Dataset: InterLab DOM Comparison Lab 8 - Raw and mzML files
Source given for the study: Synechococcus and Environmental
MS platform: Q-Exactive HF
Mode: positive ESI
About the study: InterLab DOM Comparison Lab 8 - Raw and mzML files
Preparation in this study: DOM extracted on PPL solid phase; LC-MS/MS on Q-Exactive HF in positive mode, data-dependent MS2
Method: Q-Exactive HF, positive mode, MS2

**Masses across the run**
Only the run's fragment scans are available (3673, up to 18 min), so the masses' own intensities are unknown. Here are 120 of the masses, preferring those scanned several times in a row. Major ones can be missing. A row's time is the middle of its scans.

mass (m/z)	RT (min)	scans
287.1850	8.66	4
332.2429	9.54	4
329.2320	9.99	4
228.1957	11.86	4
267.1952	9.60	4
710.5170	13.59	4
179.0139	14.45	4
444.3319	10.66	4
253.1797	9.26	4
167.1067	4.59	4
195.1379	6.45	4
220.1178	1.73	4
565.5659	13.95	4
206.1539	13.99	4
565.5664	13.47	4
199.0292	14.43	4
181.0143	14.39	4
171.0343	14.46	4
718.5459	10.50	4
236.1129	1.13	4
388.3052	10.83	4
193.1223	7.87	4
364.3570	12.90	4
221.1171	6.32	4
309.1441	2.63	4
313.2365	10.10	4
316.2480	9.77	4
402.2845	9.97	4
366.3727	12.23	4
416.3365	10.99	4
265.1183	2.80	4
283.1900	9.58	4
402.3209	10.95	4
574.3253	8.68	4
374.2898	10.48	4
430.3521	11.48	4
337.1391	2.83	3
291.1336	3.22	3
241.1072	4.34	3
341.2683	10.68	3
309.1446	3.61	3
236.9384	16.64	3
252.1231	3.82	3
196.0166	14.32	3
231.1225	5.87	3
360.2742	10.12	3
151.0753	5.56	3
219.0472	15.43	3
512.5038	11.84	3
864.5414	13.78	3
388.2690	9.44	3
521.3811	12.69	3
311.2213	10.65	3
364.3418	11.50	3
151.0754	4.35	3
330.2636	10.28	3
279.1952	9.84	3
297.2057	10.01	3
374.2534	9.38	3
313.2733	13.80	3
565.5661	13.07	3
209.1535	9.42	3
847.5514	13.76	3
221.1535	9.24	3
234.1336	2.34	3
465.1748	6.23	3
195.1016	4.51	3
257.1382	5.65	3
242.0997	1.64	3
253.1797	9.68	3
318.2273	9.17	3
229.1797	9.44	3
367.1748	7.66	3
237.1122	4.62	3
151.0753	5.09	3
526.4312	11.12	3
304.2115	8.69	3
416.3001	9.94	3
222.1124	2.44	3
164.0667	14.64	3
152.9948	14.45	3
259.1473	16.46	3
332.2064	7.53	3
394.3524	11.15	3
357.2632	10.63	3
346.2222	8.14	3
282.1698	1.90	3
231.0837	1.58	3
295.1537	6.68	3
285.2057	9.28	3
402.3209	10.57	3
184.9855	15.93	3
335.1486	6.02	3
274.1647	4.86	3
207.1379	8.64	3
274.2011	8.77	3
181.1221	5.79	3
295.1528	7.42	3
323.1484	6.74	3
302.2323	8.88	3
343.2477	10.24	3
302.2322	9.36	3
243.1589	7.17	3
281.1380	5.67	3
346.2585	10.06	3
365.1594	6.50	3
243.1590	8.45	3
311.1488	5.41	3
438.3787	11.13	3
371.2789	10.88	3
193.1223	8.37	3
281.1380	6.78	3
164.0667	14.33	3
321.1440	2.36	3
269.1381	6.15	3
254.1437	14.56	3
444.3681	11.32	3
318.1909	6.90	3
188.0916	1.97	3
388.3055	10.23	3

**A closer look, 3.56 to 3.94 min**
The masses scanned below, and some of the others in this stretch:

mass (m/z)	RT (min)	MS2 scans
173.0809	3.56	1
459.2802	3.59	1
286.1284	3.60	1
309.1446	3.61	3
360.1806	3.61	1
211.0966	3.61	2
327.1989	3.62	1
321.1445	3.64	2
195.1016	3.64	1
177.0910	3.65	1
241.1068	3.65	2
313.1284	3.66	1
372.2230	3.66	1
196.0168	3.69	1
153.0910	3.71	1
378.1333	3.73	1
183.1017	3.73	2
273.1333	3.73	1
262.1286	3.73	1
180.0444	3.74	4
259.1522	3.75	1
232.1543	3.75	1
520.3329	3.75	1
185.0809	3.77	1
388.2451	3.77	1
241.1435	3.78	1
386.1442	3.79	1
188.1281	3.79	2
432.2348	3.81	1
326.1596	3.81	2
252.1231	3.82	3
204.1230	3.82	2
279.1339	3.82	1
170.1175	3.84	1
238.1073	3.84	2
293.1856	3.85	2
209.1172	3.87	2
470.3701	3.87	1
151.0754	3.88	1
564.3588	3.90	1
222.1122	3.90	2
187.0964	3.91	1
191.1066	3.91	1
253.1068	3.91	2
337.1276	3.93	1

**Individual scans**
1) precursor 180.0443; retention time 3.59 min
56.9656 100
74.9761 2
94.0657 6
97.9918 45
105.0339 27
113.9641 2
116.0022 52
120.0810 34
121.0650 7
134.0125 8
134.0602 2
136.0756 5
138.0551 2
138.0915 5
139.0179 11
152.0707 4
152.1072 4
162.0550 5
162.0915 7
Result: Probably not a sample metabolite as such: calcium adduct ion, CaC6H10N3O+. Estimated probability 0.53.

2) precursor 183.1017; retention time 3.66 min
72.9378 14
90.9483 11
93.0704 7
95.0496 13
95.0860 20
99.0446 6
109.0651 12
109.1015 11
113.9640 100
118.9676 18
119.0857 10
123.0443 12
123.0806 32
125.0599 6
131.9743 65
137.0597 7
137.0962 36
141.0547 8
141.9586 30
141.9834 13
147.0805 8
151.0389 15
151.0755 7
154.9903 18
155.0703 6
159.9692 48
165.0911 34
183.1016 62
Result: Likely formula C10H14O3 ([M+H]+, ion C10H15O3+). Some main peaks are unassigned, so the spectrum may be mixed.

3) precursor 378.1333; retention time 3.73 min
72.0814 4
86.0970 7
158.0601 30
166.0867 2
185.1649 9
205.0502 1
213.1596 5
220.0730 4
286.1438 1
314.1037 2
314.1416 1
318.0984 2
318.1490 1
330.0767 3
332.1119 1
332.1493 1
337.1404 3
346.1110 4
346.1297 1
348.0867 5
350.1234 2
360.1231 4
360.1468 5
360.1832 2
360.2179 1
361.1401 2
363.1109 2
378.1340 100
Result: Likely formula C22H19NO5 ([M+H]+, ion C22H20NO5+). Estimated probability 0.80.
Peak formulas, by exact mass: 72.0814 = C4H10N+; 158.0601 = C10H8NO+; 166.0867 = C9H12NO2+; 205.0502 = C11H9O4+; 220.0730 = C12H12O4+•; 314.1037 = C17H16NO5+ (loss of C5H4); 330.0767 = C20H12NO4+; 348.0867 = C20H14NO5+ (loss of C2H6); 360.1231 = C22H18NO4+ (loss of H2O); 378.1340 = precursor

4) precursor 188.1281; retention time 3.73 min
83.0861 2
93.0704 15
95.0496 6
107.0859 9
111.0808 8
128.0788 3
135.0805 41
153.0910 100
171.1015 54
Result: Likely formula C9H14O3 ([M+NH4]+, ion C9H18NO3+). Estimated probability 0.96. Likely class: Lactones.
Candidates for C9H14O3 [M+NH4]+, with the chance of each: 5-(4-oxopentyl)oxolan-2-one, CC(=O)CCCC1CCC(=O)O1 (0.22); 6-(3-oxobutyl)oxan-2-one, CC(=O)CCC1CCCC(=O)O1 (0.04); none of these (0.74)
Peak formulas, by exact mass: 93.0704 = C7H9+; 95.0496 = C6H7O+; 107.0859 = C8H11+; 111.0808 = C7H11O+ (loss of C2H7NO2); 135.0805 = C9H11O+ (loss of 2 H2O + NH3); 153.0910 = C9H13O2+ (loss of H2O + NH3); 171.1015 = C9H15O3+ (loss of NH3)

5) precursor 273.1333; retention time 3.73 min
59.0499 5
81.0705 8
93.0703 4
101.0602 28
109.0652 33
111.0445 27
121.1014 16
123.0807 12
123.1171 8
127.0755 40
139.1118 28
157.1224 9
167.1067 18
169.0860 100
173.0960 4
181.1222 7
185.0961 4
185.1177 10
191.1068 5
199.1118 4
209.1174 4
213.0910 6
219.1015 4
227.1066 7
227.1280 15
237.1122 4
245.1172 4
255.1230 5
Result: Likely formula C13H20O6 ([M+H]+, ion C13H21O6+). Estimated probability 0.90.
Peak formulas, by exact mass: 59.0499 = C3H7O+; 81.0705 = C6H9+; 101.0602 = C5H9O2+; 109.0652 = C7H9O+; 111.0445 = C6H7O2+; 121.1014 = C9H13+; 123.0807 = C8H11O+; 123.1171 = C9H15+; 127.0755 = C7H11O2+; 139.1118 = C9H15O+; 157.1224 = C9H17O2+; 167.1067 = C10H15O2+; 169.0860 = C9H13O3+; 173.0960 = C12H13O+; 181.1222 = C11H17O2+ (loss of C2H4O4); 185.1177 = C10H17O3+ (loss of C3H4O3); 191.1068 = C12H15O2+; 209.1174 = C12H17O3+ (loss of CH2O2 + H2O); 219.1015 = C13H15O3+ (loss of 3 H2O); 227.1280 = C12H19O4+ (loss of CH2O2); 237.1122 = C13H17O4+ (loss of 2 H2O); 255.1230 = C13H19O5+ (loss of H2O)

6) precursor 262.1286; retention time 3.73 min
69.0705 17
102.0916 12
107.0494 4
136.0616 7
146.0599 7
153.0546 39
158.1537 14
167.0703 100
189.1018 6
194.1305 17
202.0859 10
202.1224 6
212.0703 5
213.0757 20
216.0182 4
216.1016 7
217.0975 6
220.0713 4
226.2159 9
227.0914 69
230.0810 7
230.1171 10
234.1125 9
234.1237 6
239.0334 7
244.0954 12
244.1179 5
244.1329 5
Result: Likely formula C11H16O6 ([M+NH4]+, ion C11H20NO6+). Estimated probability 0.77.
Peak formulas, by exact mass: 69.0705 = C5H9+; 107.0494 = C7H7O+; 153.0546 = C8H9O3+; 167.0703 = C9H11O3+; 213.0757 = C10H13O5+; 227.0914 = C11H15O5+ (loss of H2O + NH3); 244.0954 = C11H16O6+•; 244.1179 = C11H18NO5+ (loss of H2O)

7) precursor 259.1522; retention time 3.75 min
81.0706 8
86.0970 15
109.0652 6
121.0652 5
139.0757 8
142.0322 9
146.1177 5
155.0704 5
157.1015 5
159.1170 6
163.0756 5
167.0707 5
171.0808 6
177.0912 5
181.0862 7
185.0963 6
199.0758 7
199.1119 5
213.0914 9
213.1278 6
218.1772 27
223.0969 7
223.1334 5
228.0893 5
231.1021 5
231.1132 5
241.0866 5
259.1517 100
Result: Low-mass fragments fit 159.1170 C12H15+, 157.1015 C12H13+, 155.0704 C8H11O3+, 86.0970 C5H12N+.

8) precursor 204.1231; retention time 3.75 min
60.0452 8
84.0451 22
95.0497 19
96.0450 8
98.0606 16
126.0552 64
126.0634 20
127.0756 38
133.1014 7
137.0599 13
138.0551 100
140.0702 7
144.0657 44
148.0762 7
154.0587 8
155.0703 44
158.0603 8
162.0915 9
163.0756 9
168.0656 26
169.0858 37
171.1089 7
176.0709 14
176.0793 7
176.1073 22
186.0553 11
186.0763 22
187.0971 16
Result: Composition C9H18NO4+; not identified further. Estimated probability 0.95.
Peak formulas, by exact mass: 60.0452 = C2H6NO+; 84.0451 = C4H6NO+; 95.0497 = C6H7O+; 96.0450 = C5H6NO+; 98.0606 = C5H8NO+; 126.0552 = C6H8NO2+; 127.0756 = C7H11O2+ (loss of C2H7NO2); 137.0599 = C8H9O2+; 138.0551 = C7H8NO2+; 140.0702 = C7H10NO2+; 144.0657 = C6H10NO3+ (loss of C3H8O); 155.0703 = C8H11O3+; 169.0858 = C9H13O3+ (loss of H2O + NH3); 187.0971 = C9H15O4+ (loss of NH3)

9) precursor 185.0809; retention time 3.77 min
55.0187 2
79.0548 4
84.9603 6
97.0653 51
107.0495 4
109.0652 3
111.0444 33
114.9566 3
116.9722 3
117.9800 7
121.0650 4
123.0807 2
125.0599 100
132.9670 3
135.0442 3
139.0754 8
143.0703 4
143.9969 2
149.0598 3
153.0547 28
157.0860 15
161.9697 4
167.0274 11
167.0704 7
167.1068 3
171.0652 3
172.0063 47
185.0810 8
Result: Composition C9H13O4+; not identified further. Estimated probability 1.00.
Peak formulas, by exact mass: 97.0653 = C6H9O+ (loss of C3H4O3); 111.0444 = C6H7O2+ (loss of C3H6O2); 125.0599 = C7H9O2+ (loss of C2H4O2); 139.0754 = C8H11O2+ (loss of CH2O2); 153.0547 = C8H9O3+ (loss of CH4O); 157.0860 = C8H13O3+ (loss of CO); 167.0704 = C9H11O3+ (loss of H2O); 185.0810 = precursor

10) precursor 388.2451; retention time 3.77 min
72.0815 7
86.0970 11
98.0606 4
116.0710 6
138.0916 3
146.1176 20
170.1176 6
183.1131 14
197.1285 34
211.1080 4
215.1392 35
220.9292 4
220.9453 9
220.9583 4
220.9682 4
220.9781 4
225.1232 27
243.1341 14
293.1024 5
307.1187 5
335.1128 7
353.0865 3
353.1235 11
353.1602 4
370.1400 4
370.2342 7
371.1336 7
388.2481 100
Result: Low-mass fragments fit 170.1176 C9H16NO2+, 146.1176 C7H16NO2+, 138.0916 C8H12NO+, 116.0710 C5H10NO2+, 98.0606 C5H8NO+, 86.0970 C5H12N+. Ranked ion formulas (unconfirmed): C18H34N3O6+ 0.37.

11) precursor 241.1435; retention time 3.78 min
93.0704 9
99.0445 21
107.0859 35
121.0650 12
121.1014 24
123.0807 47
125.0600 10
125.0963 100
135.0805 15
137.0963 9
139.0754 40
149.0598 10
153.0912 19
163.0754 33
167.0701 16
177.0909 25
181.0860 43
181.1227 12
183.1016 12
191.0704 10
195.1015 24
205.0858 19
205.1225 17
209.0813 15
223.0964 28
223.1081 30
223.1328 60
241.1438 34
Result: Likely formula C13H20O4 ([M+H]+, ion C13H21O4+). Estimated probability 0.94.
Peak formulas, by exact mass: 93.0704 = C7H9+; 99.0445 = C5H7O2+; 107.0859 = C8H11+; 121.0650 = C8H9O+; 121.1014 = C9H13+; 123.0807 = C8H11O+; 125.0600 = C7H9O2+; 125.0963 = C8H13O+; 135.0805 = C9H11O+; 137.0963 = C9H13O+; 139.0754 = C8H11O2+; 153.0912 = C9H13O2+ (loss of C4H8O2); 163.0754 = C10H11O2+; 167.0701 = C9H11O3+ (loss of C4H10O); 177.0909 = C11H13O2+; 181.0860 = C10H13O3+ (loss of C3H8O); 181.1227 = C11H17O2+ (loss of C2H4O2); 183.1016 = C10H15O3+ (loss of C3H6O); 195.1015 = C11H15O3+ (loss of C2H6O); 205.1225 = C13H17O2+ (loss of 2 H2O); 223.1328 = C13H19O3+ (loss of H2O); 241.1438 = precursor

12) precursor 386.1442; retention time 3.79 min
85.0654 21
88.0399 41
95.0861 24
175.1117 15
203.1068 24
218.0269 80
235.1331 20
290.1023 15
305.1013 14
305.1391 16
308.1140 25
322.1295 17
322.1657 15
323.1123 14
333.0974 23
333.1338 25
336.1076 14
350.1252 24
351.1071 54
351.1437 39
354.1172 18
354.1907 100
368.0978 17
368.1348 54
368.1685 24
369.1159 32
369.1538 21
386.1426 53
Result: Tentative composition C17H24NO9+. Estimated probability 0.52.
Peak formulas, by exact mass: 85.0654 = C5H9O+; 88.0399 = C3H6NO2+; 95.0861 = C7H11+; 175.1117 = C12H15O+; 203.1068 = C13H15O2+; 235.1331 = C14H19O3+; 290.1023 = C15H16NO5+; 308.1140 = C15H18NO6+ (loss of C2H6O3); 322.1295 = C16H20NO6+ (loss of CH2O2 + H2O); 323.1123 = C16H19O7+ (loss of CH5NO2); 333.0974 = C17H17O7+ (loss of 2 H2O + NH3); 336.1076 = C16H18NO7+; 350.1252 = C17H20NO7+ (loss of 2 H2O); 351.1071 = C17H19O8+ (loss of H2O + NH3); 368.1348 = C17H22NO8+ (loss of H2O); 386.1426 = precursor

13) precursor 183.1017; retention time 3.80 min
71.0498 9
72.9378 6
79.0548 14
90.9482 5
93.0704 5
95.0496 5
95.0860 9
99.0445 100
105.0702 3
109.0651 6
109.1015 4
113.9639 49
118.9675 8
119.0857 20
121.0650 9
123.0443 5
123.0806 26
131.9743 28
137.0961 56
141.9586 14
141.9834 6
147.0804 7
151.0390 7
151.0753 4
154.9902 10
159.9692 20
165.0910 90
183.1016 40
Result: Likely formula C10H14O3 ([M+H]+, ion C10H15O3+). Estimated probability 0.81.
Peak formulas, by exact mass: 71.0498 = C4H7O+; 79.0548 = C6H7+; 93.0704 = C7H9+ (loss of C3H6O3); 95.0496 = C6H7O+ (loss of C4H8O2); 95.0860 = C7H11+ (loss of C3H4O3); 99.0445 = C5H7O2+ (loss of C5H8O); 109.0651 = C7H9O+ (loss of C3H6O2); 109.1015 = C8H13+ (loss of C2H2O3); 119.0857 = C9H11+ (loss of CH2O2 + H2O); 121.0650 = C8H9O+ (loss of C2H6O2); 123.0443 = C7H7O2+ (loss of C3H8O); 123.0806 = C8H11O+ (loss of C2H4O2); 137.0961 = C9H13O+ (loss of CH2O2); 147.0804 = C10H11O+ (loss of 2 H2O); 165.0910 = C10H13O2+ (loss of H2O); 183.1016 = precursor

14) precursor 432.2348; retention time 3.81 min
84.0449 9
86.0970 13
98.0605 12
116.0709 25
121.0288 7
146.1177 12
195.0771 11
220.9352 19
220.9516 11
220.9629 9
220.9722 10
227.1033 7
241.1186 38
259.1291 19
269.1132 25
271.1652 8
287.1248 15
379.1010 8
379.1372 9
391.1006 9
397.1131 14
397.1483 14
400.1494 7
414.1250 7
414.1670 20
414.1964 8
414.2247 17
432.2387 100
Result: Mass differences fit H2O to 414.2247. Low-mass fragments fit 146.1177 C7H16NO2+, 116.0709 C5H10NO2+, 98.0605 C5H8NO+, 86.0970 C5H12N+, 84.0449 C4H6NO+. Ranked ion formulas (unconfirmed): C19H34N3O8+ 0.10.

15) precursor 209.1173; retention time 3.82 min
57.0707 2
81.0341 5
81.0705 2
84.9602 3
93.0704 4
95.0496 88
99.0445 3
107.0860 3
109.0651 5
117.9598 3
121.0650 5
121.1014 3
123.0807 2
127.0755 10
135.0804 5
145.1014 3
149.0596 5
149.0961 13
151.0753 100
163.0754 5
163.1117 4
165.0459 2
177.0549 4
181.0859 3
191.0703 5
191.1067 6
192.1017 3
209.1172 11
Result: Composition C12H17O3+; not identified further. Estimated probability 0.99.
Peak formulas, by exact mass: 81.0341 = C5H5O+; 95.0496 = C6H7O+; 109.0651 = C7H9O+; 121.0650 = C8H9O+ (loss of C4H8O2); 127.0755 = C7H11O2+ (loss of C5H6O); 135.0804 = C9H11O+ (loss of C3H6O2); 149.0596 = C9H9O2+ (loss of C3H8O); 149.0961 = C10H13O+ (loss of C2H4O2); 151.0753 = C9H11O2+ (loss of C3H6O); 163.0754 = C10H11O2+ (loss of C2H6O); 191.1067 = C12H15O2+ (loss of H2O); 209.1172 = precursor

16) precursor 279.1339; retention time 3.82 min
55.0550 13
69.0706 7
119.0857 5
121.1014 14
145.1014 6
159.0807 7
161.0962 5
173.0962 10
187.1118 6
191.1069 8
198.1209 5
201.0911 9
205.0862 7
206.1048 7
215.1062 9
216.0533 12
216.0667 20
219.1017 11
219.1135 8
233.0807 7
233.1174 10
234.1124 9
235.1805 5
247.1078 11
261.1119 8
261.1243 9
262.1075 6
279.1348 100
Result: Tentative composition C14H19N2O4+. This ion alone may not settle the call. Estimated probability 0.89.
Peak formulas, by exact mass: 55.0550 = C4H7+; 69.0706 = C5H9+; 119.0857 = C9H11+; 121.1014 = C9H13+; 145.1014 = C11H13+; 159.0807 = C11H11O+; 161.0962 = C11H13O+; 173.0962 = C12H13O+; 187.1118 = C13H15O+ (loss of CH4N2O3); 191.1069 = C12H15O2+ (loss of C2H4N2O2); 201.0911 = C13H13O2+ (loss of CH6N2O2); 205.0862 = C12H13O3+ (loss of C2H6N2O); 206.1048 = C11H14N2O2+•; 216.0667 = C12H10NO3+; 219.1017 = C13H15O3+ (loss of CH4N2O); 219.1135 = C12H15N2O2+ (loss of C2H4O2); 233.0807 = C13H13O4+ (loss of CH6N2); 234.1124 = C13H16NO3+ (loss of CH3NO); 247.1078 = C13H15N2O3+ (loss of CH4O); 261.1243 = C14H17N2O3+ (loss of H2O); 262.1075 = C14H16NO4+ (loss of NH3); 279.1348 = precursor

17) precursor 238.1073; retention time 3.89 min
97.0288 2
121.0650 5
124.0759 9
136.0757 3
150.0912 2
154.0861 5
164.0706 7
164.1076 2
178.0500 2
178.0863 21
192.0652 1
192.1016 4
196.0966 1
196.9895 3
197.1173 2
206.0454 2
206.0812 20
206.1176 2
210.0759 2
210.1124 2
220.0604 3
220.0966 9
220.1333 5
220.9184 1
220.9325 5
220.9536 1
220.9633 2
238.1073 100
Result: Likely formula C12H15NO4 ([M+H]+, ion C12H16NO4+). Estimated probability 0.74.
Peak formulas, by exact mass: 97.0288 = C5H5O2+; 121.0650 = C8H9O+; 124.0759 = C7H10NO+; 136.0757 = C8H10NO+; 150.0912 = C9H12NO+ (loss of C3H4O3); 154.0861 = C8H12NO2+ (loss of C4H4O2); 164.0706 = C9H10NO2+ (loss of C3H6O2); 164.1076 = C10H14NO+ (loss of C2H2O3); 178.0500 = C9H8NO3+ (loss of C3H8O); 178.0863 = C10H12NO2+ (loss of C2H4O2); 192.0652 = C10H10NO3+ (loss of C2H6O); 192.1016 = C11H14NO2+ (loss of CH2O2); 196.0966 = C10H14NO3+ (loss of C2H2O); 206.0812 = C11H12NO3+ (loss of CH4O); 210.0759 = C10H12NO4+ (loss of C2H4); 210.1124 = C11H16NO3+ (loss of CO); 220.0966 = C12H14NO3+ (loss of H2O); 238.1073 = precursor

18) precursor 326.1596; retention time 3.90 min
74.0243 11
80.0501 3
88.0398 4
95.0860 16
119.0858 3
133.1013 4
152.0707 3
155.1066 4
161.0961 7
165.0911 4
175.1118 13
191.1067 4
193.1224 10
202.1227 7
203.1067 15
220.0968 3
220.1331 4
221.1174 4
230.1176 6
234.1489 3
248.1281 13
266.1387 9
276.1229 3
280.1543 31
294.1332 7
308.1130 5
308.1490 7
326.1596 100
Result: Level 3: related to the [M+H]+ ion of 3-Pyrrolidineacetic acid, 2-carboxy-4-[(1Z,3E,5R)-5-carboxy-1-methyl-1,3-hexadien-1-yl]-, (2S,3S,4S)-, CC(=CC=CC(C)C(=O)O)C1CNC(C(=O)O)C1CC(=O)O, with +CH2 (+14.0157 Da). 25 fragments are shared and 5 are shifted. So [M+H]+ of C16H23NO6. The link is tentative.
Peak formulas, by exact mass: 80.0501 = C5H6N+; 88.0398 = C3H6NO2+; 95.0860 = C7H11+; 119.0858 = C9H11+; 133.1013 = C10H13+; 152.0707 = C8H10NO2+; 155.1066 = C9H15O2+; 161.0961 = C11H13O+; 165.0911 = C10H13O2+; 175.1118 = C12H15O+; 191.1067 = C12H15O2+; 193.1224 = C12H17O2+; 202.1227 = C13H16NO+; 203.1067 = C13H15O2+; 220.1331 = C13H18NO2+; 221.1174 = C13H17O3+; 230.1176 = C14H16NO2+; 234.1489 = C14H20NO2+ (loss of C2H4O4); 248.1281 = C14H18NO3+ (loss of C2H6O3); 266.1387 = C14H20NO4+ (loss of C2H4O2); 276.1229 = C15H18NO4+; 280.1543 = C15H22NO4+ (loss of CH2O2); 308.1490 = C16H22NO5+ (loss of H2O); 326.1596 = precursor

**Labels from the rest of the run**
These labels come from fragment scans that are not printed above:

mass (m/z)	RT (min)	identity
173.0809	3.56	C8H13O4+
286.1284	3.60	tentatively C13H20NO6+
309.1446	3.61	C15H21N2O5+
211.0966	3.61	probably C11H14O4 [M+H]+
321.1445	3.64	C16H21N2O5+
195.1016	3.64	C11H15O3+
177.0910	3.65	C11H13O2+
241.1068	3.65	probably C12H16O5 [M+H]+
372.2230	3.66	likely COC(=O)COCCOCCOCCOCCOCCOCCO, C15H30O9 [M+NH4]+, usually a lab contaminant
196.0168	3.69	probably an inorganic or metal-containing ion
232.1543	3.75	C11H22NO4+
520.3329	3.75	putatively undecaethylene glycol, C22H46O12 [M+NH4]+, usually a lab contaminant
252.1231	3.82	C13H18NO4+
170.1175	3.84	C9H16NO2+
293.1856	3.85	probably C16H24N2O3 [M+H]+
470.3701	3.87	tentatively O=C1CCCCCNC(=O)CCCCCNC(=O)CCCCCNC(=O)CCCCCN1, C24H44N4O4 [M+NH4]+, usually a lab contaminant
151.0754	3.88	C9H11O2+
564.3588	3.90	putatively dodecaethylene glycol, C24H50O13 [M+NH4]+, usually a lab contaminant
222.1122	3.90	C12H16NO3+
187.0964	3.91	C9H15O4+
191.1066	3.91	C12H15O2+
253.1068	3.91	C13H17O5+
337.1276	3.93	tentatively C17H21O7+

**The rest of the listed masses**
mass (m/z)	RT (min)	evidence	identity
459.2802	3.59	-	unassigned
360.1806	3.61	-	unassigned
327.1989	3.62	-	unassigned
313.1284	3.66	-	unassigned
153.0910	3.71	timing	probably [M+H-H2O]+ of the molecule that gives 188.1281 (C9H14O3)
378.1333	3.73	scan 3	probably C22H19NO5 [M+H]+
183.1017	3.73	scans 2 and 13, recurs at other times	probably C10H14O3 [M+H]+ (the spectrum may be mixed) (perhaps background, or a peak's tail)
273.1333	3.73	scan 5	probably C13H20O6 [M+H]+
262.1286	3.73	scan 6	probably C11H16O6 [M+NH4]+
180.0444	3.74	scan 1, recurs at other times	probably a calcium adduct ion (perhaps background, or a peak's tail)
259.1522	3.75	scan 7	unassigned
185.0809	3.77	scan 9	C9H13O4+
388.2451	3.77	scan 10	unassigned
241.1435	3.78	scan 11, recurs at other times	probably C13H20O4 [M+H]+ (perhaps background, or a peak's tail)
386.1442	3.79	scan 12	tentatively C17H24NO9+
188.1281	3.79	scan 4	probably C9H14O3 [M+NH4]+
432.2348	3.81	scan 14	unassigned
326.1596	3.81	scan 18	probably C16H23NO6 [M+H]+
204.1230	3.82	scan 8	C9H18NO4+
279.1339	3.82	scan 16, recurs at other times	tentatively C14H19N2O4+ (perhaps background, or a peak's tail)
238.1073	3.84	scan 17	probably C12H15NO4 [M+H]+
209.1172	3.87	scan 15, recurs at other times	C12H17O3+ (perhaps background, or a peak's tail)

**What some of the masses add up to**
- At 3.79 min, 2 masses probably come from one molecule, C9H14O3: 188.1281 [M+NH4]+ and 153.0910 [M+H-H2O]+.